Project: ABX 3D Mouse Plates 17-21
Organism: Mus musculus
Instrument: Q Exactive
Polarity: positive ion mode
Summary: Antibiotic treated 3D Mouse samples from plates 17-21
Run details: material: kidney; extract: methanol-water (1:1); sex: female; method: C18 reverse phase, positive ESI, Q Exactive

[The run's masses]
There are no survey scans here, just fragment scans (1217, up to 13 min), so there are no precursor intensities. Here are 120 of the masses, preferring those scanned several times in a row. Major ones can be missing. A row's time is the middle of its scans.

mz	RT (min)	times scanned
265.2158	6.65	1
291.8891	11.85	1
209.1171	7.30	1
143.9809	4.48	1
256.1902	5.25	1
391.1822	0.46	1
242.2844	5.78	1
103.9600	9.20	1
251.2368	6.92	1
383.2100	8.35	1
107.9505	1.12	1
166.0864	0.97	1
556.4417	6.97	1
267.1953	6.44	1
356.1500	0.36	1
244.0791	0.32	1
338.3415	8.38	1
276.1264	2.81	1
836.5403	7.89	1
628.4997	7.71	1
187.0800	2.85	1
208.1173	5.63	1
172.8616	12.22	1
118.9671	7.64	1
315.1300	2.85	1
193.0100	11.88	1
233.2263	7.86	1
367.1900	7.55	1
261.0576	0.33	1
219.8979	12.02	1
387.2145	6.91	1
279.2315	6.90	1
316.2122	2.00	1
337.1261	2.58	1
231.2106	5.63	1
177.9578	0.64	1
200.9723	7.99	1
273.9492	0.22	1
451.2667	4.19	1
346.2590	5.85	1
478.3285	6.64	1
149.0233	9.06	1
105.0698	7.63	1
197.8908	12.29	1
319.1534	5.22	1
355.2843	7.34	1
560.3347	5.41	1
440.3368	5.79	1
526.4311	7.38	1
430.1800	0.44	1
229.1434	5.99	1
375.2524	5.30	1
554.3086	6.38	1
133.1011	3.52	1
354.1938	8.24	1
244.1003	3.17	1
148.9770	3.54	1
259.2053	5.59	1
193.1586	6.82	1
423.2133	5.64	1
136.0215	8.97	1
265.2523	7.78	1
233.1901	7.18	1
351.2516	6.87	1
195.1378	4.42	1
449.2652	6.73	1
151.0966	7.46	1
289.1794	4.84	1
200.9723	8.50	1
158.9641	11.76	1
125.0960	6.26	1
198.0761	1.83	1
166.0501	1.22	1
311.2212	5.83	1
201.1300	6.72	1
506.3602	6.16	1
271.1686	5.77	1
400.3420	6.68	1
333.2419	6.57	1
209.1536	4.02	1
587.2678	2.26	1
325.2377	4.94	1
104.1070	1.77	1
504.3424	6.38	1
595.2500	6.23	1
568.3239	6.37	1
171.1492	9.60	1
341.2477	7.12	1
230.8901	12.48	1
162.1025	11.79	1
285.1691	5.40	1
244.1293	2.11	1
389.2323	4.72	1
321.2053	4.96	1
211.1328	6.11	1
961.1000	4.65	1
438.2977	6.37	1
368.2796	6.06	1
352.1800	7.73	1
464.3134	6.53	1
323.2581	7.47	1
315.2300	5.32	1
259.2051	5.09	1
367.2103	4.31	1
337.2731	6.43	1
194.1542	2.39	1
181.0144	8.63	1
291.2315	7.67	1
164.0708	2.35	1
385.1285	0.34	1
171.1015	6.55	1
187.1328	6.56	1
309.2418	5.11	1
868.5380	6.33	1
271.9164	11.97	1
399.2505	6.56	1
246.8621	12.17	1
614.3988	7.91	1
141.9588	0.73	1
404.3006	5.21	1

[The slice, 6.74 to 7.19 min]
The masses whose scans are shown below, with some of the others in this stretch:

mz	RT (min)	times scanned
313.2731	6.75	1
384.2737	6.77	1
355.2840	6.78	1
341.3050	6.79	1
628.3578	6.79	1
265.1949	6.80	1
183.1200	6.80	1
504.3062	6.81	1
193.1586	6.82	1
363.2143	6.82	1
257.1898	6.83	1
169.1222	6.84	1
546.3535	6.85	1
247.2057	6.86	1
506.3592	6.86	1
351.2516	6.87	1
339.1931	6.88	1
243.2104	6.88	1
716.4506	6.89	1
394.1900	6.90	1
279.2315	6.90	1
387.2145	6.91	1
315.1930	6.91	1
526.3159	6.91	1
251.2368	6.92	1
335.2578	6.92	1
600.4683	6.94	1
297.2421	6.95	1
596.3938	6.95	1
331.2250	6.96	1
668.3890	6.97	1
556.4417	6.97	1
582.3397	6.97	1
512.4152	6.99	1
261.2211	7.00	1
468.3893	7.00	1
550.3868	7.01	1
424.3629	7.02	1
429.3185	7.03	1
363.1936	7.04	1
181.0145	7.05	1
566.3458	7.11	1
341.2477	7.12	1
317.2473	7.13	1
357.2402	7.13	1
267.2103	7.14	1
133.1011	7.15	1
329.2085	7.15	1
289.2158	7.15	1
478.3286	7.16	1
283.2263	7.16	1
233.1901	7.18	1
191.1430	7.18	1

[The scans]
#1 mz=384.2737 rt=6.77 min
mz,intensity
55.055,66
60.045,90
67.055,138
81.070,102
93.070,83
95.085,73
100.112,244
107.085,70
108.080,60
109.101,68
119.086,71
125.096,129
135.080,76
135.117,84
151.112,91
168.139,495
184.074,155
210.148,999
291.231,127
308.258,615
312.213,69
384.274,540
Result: The ion is C21H38NO5+.
Annotated peaks:
- 384.274 = C21H38NO5+ precursor
- 308.258 = C19H34NO2+
- 291.231 = C19H31O2+
- 210.148 = C12H20NO2+
- 168.139 = C10H18NO+
- 151.112 = C10H15O+
- 135.117 = C10H15+
- 135.080 = C9H11O+
- 125.096 = C8H13O+
- 119.086 = C9H11+
- 109.101 = C8H13+
- 108.080 = C7H10N+
- 107.085 = C8H11+
- 100.112 = C6H14N+
- 95.085 = C7H11+
- 93.070 = C7H9+
- 81.070 = C6H9+
- 67.055 = C5H7+
- 60.045 = C2H6NO+
- 55.055 = C4H7+

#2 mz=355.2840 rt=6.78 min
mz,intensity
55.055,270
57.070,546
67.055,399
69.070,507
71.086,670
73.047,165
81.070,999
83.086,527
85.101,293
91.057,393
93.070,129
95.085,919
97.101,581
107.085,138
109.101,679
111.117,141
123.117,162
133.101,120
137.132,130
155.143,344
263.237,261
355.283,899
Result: The ion is C21H39O4+. Possibly formed in the source.
Annotated peaks:
- 355.283 = C21H39O4+ precursor
- 263.237 = C18H31O+
- 155.143 = C10H19O+
- 137.132 = C10H17+
- 133.101 = C10H13+
- 123.117 = C9H15+
- 111.117 = C8H15+
- 109.101 = C8H13+
- 107.085 = C8H11+
- 97.101 = C7H13+
- 95.085 = C7H11+
- 93.070 = C7H9+
- 85.101 = C6H13+
- 83.086 = C6H11+
- 81.070 = C6H9+
- 71.086 = C5H11+
- 69.070 = C5H9+
- 67.055 = C5H7+
- 57.070 = C4H9+
- 55.055 = C4H7+

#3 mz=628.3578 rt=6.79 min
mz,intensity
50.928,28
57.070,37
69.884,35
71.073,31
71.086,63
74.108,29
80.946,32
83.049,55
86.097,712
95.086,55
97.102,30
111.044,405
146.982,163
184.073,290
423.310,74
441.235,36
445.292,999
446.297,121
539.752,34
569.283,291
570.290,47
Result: Lipid PC 22:2;O (C30H56NO9P, [M+Na]+); chains and positions are not fixed.
Annotated peaks:
- 569.283 = C27H47NaO9P+
- 423.310 = C25H43O5+
- 146.982 = C2H5NaO4P+
- 111.044 = C6H7O2+
- 95.086 = C7H11+
- 86.097 = C5H12N+
- 83.049 = C5H7O+
- 71.086 = C5H11+

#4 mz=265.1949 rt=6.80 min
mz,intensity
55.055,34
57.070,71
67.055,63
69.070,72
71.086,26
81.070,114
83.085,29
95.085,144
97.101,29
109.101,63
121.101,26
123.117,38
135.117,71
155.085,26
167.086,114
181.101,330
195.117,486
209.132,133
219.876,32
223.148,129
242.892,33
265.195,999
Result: The ion is C20H25+.
Annotated peaks:
- 265.195 = C20H25+ precursor
- 223.148 = C17H19+
- 209.132 = C16H17+
- 195.117 = C15H15+
- 181.101 = C14H13+
- 167.086 = C13H11+
- 155.085 = C12H11+
- 135.117 = C10H15+
- 123.117 = C9H15+
- 121.101 = C9H13+
- 109.101 = C8H13+
- 97.101 = C7H13+
- 95.085 = C7H11+
- 83.085 = C6H11+
- 81.070 = C6H9+
- 71.086 = C5H11+
- 69.070 = C5H9+
- 67.055 = C5H7+
- 57.070 = C4H9+
- 55.055 = C4H7+

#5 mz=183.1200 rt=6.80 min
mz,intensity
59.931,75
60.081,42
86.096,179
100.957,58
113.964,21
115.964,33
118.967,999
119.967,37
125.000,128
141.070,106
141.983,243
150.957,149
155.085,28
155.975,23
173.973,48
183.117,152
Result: Small ions: 86.096 C5H12N+. Possible markers: 86.096 (leucine or isoleucine immonium).

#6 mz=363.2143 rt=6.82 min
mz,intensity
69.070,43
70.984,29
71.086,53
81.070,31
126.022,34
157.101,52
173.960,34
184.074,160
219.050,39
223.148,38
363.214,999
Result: Small ions: 157.101 C12H13+, 81.070 C6H9+, 71.086 C5H11+, 69.070 C5H9+. Formula candidates: C19H32NaO5+ 0.08.

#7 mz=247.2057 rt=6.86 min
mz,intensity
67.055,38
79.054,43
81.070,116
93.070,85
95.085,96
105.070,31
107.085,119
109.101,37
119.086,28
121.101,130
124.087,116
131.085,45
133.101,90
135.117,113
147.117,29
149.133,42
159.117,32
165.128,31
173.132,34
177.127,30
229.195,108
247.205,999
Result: The ion is C17H27O+.
Annotated peaks:
- 247.205 = C17H27O+ precursor
- 229.195 = C17H25+
- 177.127 = C12H17O+
- 173.132 = C13H17+
- 165.128 = C11H17O+
- 159.117 = C12H15+
- 149.133 = C11H17+
- 147.117 = C11H15+
- 135.117 = C10H15+
- 133.101 = C10H13+
- 131.085 = C10H11+
- 121.101 = C9H13+
- 119.086 = C9H11+
- 109.101 = C8H13+
- 107.085 = C8H11+
- 105.070 = C8H9+
- 95.085 = C7H11+
- 93.070 = C7H9+
- 81.070 = C6H9+
- 79.054 = C6H7+
- 67.055 = C5H7+

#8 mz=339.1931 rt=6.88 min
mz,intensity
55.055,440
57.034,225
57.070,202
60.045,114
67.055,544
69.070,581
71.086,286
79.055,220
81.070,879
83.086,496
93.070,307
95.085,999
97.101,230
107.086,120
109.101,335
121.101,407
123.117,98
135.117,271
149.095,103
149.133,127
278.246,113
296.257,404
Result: C20H28NaO3+; most likely C20H28O3 as [M+Na]+. No structure assigned.
Annotated peaks:
- 149.133 = C11H17+
- 149.095 = C10H13O+
- 135.117 = C10H15+
- 123.117 = C9H15+
- 121.101 = C9H13+
- 109.101 = C8H13+
- 107.086 = C8H11+
- 97.101 = C7H13+
- 95.085 = C7H11+
- 93.070 = C7H9+
- 83.086 = C6H11+
- 81.070 = C6H9+
- 79.055 = C6H7+
- 71.086 = C5H11+
- 69.070 = C5H9+
- 67.055 = C5H7+
- 57.070 = C4H9+
- 57.034 = C3H5O+
- 55.055 = C4H7+

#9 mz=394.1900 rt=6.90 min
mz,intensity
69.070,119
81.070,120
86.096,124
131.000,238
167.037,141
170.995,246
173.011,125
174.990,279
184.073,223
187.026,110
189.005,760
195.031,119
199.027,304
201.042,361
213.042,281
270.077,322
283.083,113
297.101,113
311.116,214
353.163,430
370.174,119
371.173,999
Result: Small ions: 86.096 C5H12N+, 81.070 C6H9+, 69.070 C5H9+.

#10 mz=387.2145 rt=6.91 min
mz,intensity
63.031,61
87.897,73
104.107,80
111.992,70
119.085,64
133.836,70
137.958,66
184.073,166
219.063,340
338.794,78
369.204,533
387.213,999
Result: Neutral losses: H2O to 369.204. Small ions: 119.085 C9H11+, 104.107 C5H14NO+.

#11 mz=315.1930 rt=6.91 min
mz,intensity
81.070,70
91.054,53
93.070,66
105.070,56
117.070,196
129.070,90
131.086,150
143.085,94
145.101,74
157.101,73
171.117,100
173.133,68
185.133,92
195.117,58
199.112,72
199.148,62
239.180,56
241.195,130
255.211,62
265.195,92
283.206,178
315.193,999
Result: The ion is C18H28NaO3+. This ion alone may not settle the call.
Annotated peaks:
- 315.193 = C18H28NaO3+ precursor
- 241.195 = C18H25+
- 239.180 = C18H23+
- 199.148 = C15H19+
- 195.117 = C15H15+
- 185.133 = C14H17+
- 173.133 = C13H17+
- 171.117 = C13H15+
- 157.101 = C12H13+
- 145.101 = C11H13+
- 143.085 = C11H11+
- 131.086 = C10H11+
- 129.070 = C10H9+
- 117.070 = C9H9+
- 105.070 = C8H9+
- 93.070 = C7H9+
- 91.054 = C7H7+
- 81.070 = C6H9+

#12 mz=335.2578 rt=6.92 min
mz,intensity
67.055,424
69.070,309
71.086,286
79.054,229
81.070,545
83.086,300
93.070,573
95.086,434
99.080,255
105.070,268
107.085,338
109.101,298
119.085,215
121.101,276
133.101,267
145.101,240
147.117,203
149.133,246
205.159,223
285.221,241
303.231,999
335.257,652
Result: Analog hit: FA 18:4 | [M+H]+ | delta +58.0419 | +C3H6O. (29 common, 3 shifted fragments) That gives C21H34O3 ([M+H]+). The link is tentative.
Annotated peaks:
- 335.257 = C21H35O3+ precursor
- 205.159 = C14H21O+
- 149.133 = C11H17+
- 147.117 = C11H15+
- 145.101 = C11H13+
- 133.101 = C10H13+
- 121.101 = C9H13+
- 119.085 = C9H11+
- 109.101 = C8H13+
- 107.085 = C8H11+
- 105.070 = C8H9+
- 99.080 = C6H11O+
- 95.086 = C7H11+
- 93.070 = C7H9+
- 83.086 = C6H11+
- 81.070 = C6H9+
- 79.054 = C6H7+
- 71.086 = C5H11+
- 69.070 = C5H9+
- 67.055 = C5H7+

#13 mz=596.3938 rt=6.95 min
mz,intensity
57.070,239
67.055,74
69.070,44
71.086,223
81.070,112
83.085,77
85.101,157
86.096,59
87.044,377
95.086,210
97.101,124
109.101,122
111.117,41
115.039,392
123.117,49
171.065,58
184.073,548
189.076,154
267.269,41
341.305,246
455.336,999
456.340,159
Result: Formula candidates: C36H54NO6+ 0.69; C29H59NO9P+ 0.10. Assuming C36H54NO6+: fragments: 455.336 C26H47O6+, 341.305 C21H41O3+, 267.269 C18H35O+, 189.076 C8H13O5+, 171.065 C8H11O4+, 123.117 C9H15+, 115.039 C5H7O3+, 111.117 C8H15+, 109.101 C8H13+, 97.101 C7H13+, 95.086 C7H11+, 87.044 C4H7O2+, 86.096 C5H12N+, 85.101 C6H13+, 83.085 C6H11+, 81.070 C6H9+, 71.086 C5H11+, 69.070 C5H9+, 67.055 C5H7+, 57.070 C4H9+.

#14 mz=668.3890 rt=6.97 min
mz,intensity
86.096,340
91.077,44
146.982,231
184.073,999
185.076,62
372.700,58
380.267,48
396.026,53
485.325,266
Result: The ion is C33H60NNaO9P+. Likely class: Glycerophospholipids.
Annotated peaks:
- 146.982 = C2H5NaO4P+
- 86.096 = C5H12N+

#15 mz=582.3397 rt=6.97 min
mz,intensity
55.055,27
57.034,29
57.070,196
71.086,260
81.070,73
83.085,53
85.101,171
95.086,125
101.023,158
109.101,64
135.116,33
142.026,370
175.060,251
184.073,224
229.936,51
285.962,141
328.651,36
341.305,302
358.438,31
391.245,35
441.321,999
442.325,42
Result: The ion is C27H53NO10P+. Likely class: Glycerophospholipids.
Annotated peaks:
- 441.321 = C25H45O6+
- 341.305 = C21H41O3+
- 184.073 = C5H15NO4P+
- 175.060 = C7H11O5+
- 142.026 = C2H9NO4P+
- 109.101 = C8H13+
- 101.023 = C4H5O3+
- 95.086 = C7H11+
- 85.101 = C6H13+
- 83.085 = C6H11+
- 81.070 = C6H9+
- 71.086 = C5H11+
- 57.070 = C4H9+

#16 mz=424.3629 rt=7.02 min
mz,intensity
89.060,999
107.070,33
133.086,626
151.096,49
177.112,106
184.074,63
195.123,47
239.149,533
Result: [M+NH4]+ of C22H46O6; probably Laureth-5, CCCCCCCCCCCCOCCOCCOCCOCCOCCO or a near isomer. Likely class: Organooxygen compounds.
Ranked candidates for C22H46O6 [M+NH4]+:
- Laureth-5, CCCCCCCCCCCCOCCOCCOCCOCCOCCO: 49%
- CCCCCCCCCCC(C)OCCOCCOCCOCCOCCO: 17%
- CCCCCCCCCC(CC)OCCOCCOCCOCCOCCO: 9%
- CCCCCCCC(CCCC)OCCOCCOCCOCCOCCO: 4%
- other: 21%
Annotated peaks:
- 239.149 = C10H23O6+
- 195.123 = C8H19O5+
- 151.096 = C6H15O4+

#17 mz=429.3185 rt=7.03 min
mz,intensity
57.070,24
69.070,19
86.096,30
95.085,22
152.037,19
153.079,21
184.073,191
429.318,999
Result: Comes out with scan 16, and together they fit one molecule, C22H46O6, as [M+NH4]+ there and [M+Na]+ here. From this scan alone: Small ions: 95.085 C7H11+, 86.096 C5H12N+, 69.070 C5H9+, 57.070 C4H9+.

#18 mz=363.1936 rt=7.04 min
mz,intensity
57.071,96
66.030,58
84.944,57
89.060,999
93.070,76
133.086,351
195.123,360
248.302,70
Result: Small ions: 133.086 C6H13O3+, 93.070 C7H9+, 89.060 C4H9O2+, 57.071 C4H9+. Possible markers: 133.086 (polyethylene glycol unit), 89.060 (polyethylene glycol unit). Formula candidates: C17H32O6P+ 0.32.

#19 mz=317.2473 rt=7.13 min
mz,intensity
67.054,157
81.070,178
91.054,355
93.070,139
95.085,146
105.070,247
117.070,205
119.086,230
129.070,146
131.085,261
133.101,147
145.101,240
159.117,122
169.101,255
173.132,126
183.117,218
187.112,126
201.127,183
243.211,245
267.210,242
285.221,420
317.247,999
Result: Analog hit: FA 20:4;O | [M+H-H2O]+ | delta +14.0157 | +CH2. 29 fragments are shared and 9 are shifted. Ion formula C21H33O2+. Reads as one more CH2 (methylated form or homolog). The scaffold is a hypothesis.
Annotated peaks:
- 317.247 = C21H33O2+ precursor
- 285.221 = C20H29O+
- 267.210 = C20H27+
- 243.211 = C18H27+
- 201.127 = C14H17O+
- 187.112 = C13H15O+
- 173.132 = C13H17+
- 169.101 = C13H13+
- 159.117 = C12H15+
- 145.101 = C11H13+
- 133.101 = C10H13+
- 131.085 = C10H11+
- 129.070 = C10H9+
- 119.086 = C9H11+
- 117.070 = C9H9+
- 105.070 = C8H9+
- 95.085 = C7H11+
- 93.070 = C7H9+
- 91.054 = C7H7+
- 81.070 = C6H9+
- 67.054 = C5H7+

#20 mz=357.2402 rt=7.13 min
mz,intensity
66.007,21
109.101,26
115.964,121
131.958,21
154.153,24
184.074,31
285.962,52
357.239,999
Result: The ion is C21H34NaO3+. This ion alone may not settle the call.

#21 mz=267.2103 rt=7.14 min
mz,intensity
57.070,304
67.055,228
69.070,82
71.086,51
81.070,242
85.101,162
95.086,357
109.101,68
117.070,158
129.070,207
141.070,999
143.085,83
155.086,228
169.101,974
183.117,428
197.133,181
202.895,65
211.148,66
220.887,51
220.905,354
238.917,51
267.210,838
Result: The ion is C20H27+.
Annotated peaks:
- 267.210 = C20H27+ precursor
- 211.148 = C16H19+
- 197.133 = C15H17+
- 183.117 = C14H15+
- 169.101 = C13H13+
- 155.086 = C12H11+
- 143.085 = C11H11+
- 141.070 = C11H9+
- 129.070 = C10H9+
- 117.070 = C9H9+
- 109.101 = C8H13+
- 95.086 = C7H11+
- 85.101 = C6H13+
- 81.070 = C6H9+
- 71.086 = C5H11+
- 69.070 = C5H9+
- 67.055 = C5H7+
- 57.070 = C4H9+

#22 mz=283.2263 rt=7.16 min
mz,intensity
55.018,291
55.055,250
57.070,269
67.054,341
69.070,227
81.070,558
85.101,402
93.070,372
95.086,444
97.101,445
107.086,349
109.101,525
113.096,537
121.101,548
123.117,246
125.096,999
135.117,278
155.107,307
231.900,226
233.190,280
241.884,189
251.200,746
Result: The ion is C17H31O3+.
Annotated peaks:
- 251.200 = C16H27O2+
- 233.190 = C16H25O+
- 155.107 = C9H15O2+
- 135.117 = C10H15+
- 125.096 = C8H13O+
- 123.117 = C9H15+
- 121.101 = C9H13+
- 113.096 = C7H13O+
- 109.101 = C8H13+
- 107.086 = C8H11+
- 97.101 = C7H13+
- 95.086 = C7H11+
- 93.070 = C7H9+
- 85.101 = C6H13+
- 81.070 = C6H9+
- 69.070 = C5H9+
- 67.054 = C5H7+
- 57.070 = C4H9+
- 55.055 = C4H7+
- 55.018 = C3H3O+

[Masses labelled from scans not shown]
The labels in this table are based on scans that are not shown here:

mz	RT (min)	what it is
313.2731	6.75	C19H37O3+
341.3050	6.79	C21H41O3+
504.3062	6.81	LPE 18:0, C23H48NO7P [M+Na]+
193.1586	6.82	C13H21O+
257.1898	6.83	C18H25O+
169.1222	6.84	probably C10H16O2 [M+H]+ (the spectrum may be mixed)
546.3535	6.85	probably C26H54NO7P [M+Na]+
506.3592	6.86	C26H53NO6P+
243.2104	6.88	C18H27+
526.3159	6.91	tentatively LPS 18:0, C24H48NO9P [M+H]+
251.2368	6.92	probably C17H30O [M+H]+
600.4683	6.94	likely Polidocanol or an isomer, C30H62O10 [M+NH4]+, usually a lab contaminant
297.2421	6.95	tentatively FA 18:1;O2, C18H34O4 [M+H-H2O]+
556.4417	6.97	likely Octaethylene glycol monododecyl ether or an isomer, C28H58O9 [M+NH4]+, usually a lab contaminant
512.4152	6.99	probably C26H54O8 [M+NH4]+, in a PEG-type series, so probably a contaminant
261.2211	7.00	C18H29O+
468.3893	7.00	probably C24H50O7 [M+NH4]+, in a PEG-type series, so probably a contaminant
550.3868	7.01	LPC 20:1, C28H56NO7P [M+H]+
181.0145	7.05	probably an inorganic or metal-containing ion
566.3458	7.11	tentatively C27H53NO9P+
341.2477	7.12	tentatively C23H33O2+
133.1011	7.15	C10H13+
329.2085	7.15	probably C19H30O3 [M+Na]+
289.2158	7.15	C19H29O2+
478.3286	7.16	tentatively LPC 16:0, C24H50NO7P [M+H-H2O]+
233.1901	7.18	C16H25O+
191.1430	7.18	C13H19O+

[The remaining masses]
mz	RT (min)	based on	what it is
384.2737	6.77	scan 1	C21H38NO5+
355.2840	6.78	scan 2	C21H39O4+
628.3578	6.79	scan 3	PC 22:2;O, C30H56NO9P [M+Na]+
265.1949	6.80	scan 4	C20H25+
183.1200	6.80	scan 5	unassigned
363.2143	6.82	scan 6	unassigned
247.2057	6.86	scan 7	C17H27O+
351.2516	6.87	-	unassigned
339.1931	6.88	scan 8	probably C20H28O3 [M+Na]+
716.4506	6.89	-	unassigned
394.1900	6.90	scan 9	unassigned
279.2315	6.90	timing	probably [M+H-2H2O]+ of the molecule that gives 297.2421 (tentatively FA 18:1;O2)
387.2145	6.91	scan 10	unassigned
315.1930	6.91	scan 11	probably C18H28NaO3+
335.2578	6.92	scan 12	probably C21H34O3 [M+H]+
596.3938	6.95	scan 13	unassigned
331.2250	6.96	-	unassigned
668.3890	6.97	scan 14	C33H60NNaO9P+
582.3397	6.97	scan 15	C27H53NO10P+
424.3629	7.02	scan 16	likely Laureth-5 or an isomer, C22H46O6 [M+NH4]+, usually a lab contaminant
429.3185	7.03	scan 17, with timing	probably [M+Na]+ of the molecule that gives 424.3629 (likely Laureth-5 or an isomer), usually a lab contaminant
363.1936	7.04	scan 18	unassigned
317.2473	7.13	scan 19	C21H33O2+
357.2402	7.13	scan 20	probably C21H34NaO3+
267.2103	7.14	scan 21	C20H27+
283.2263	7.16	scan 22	C17H31O3+

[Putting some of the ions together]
- At 6.95 min, 2 masses probably come from one molecule, tentatively FA 18:1;O2 (C18H34O4): 297.2421 [M+H-H2O]+ and 279.2315 [M+H-2H2O]+.
- At 7.02 min, 2 masses probably come from one molecule, likely Laureth-5 or an isomer (C22H46O6), usually a lab contaminant: 424.3629 [M+NH4]+ and 429.3185 [M+Na]+.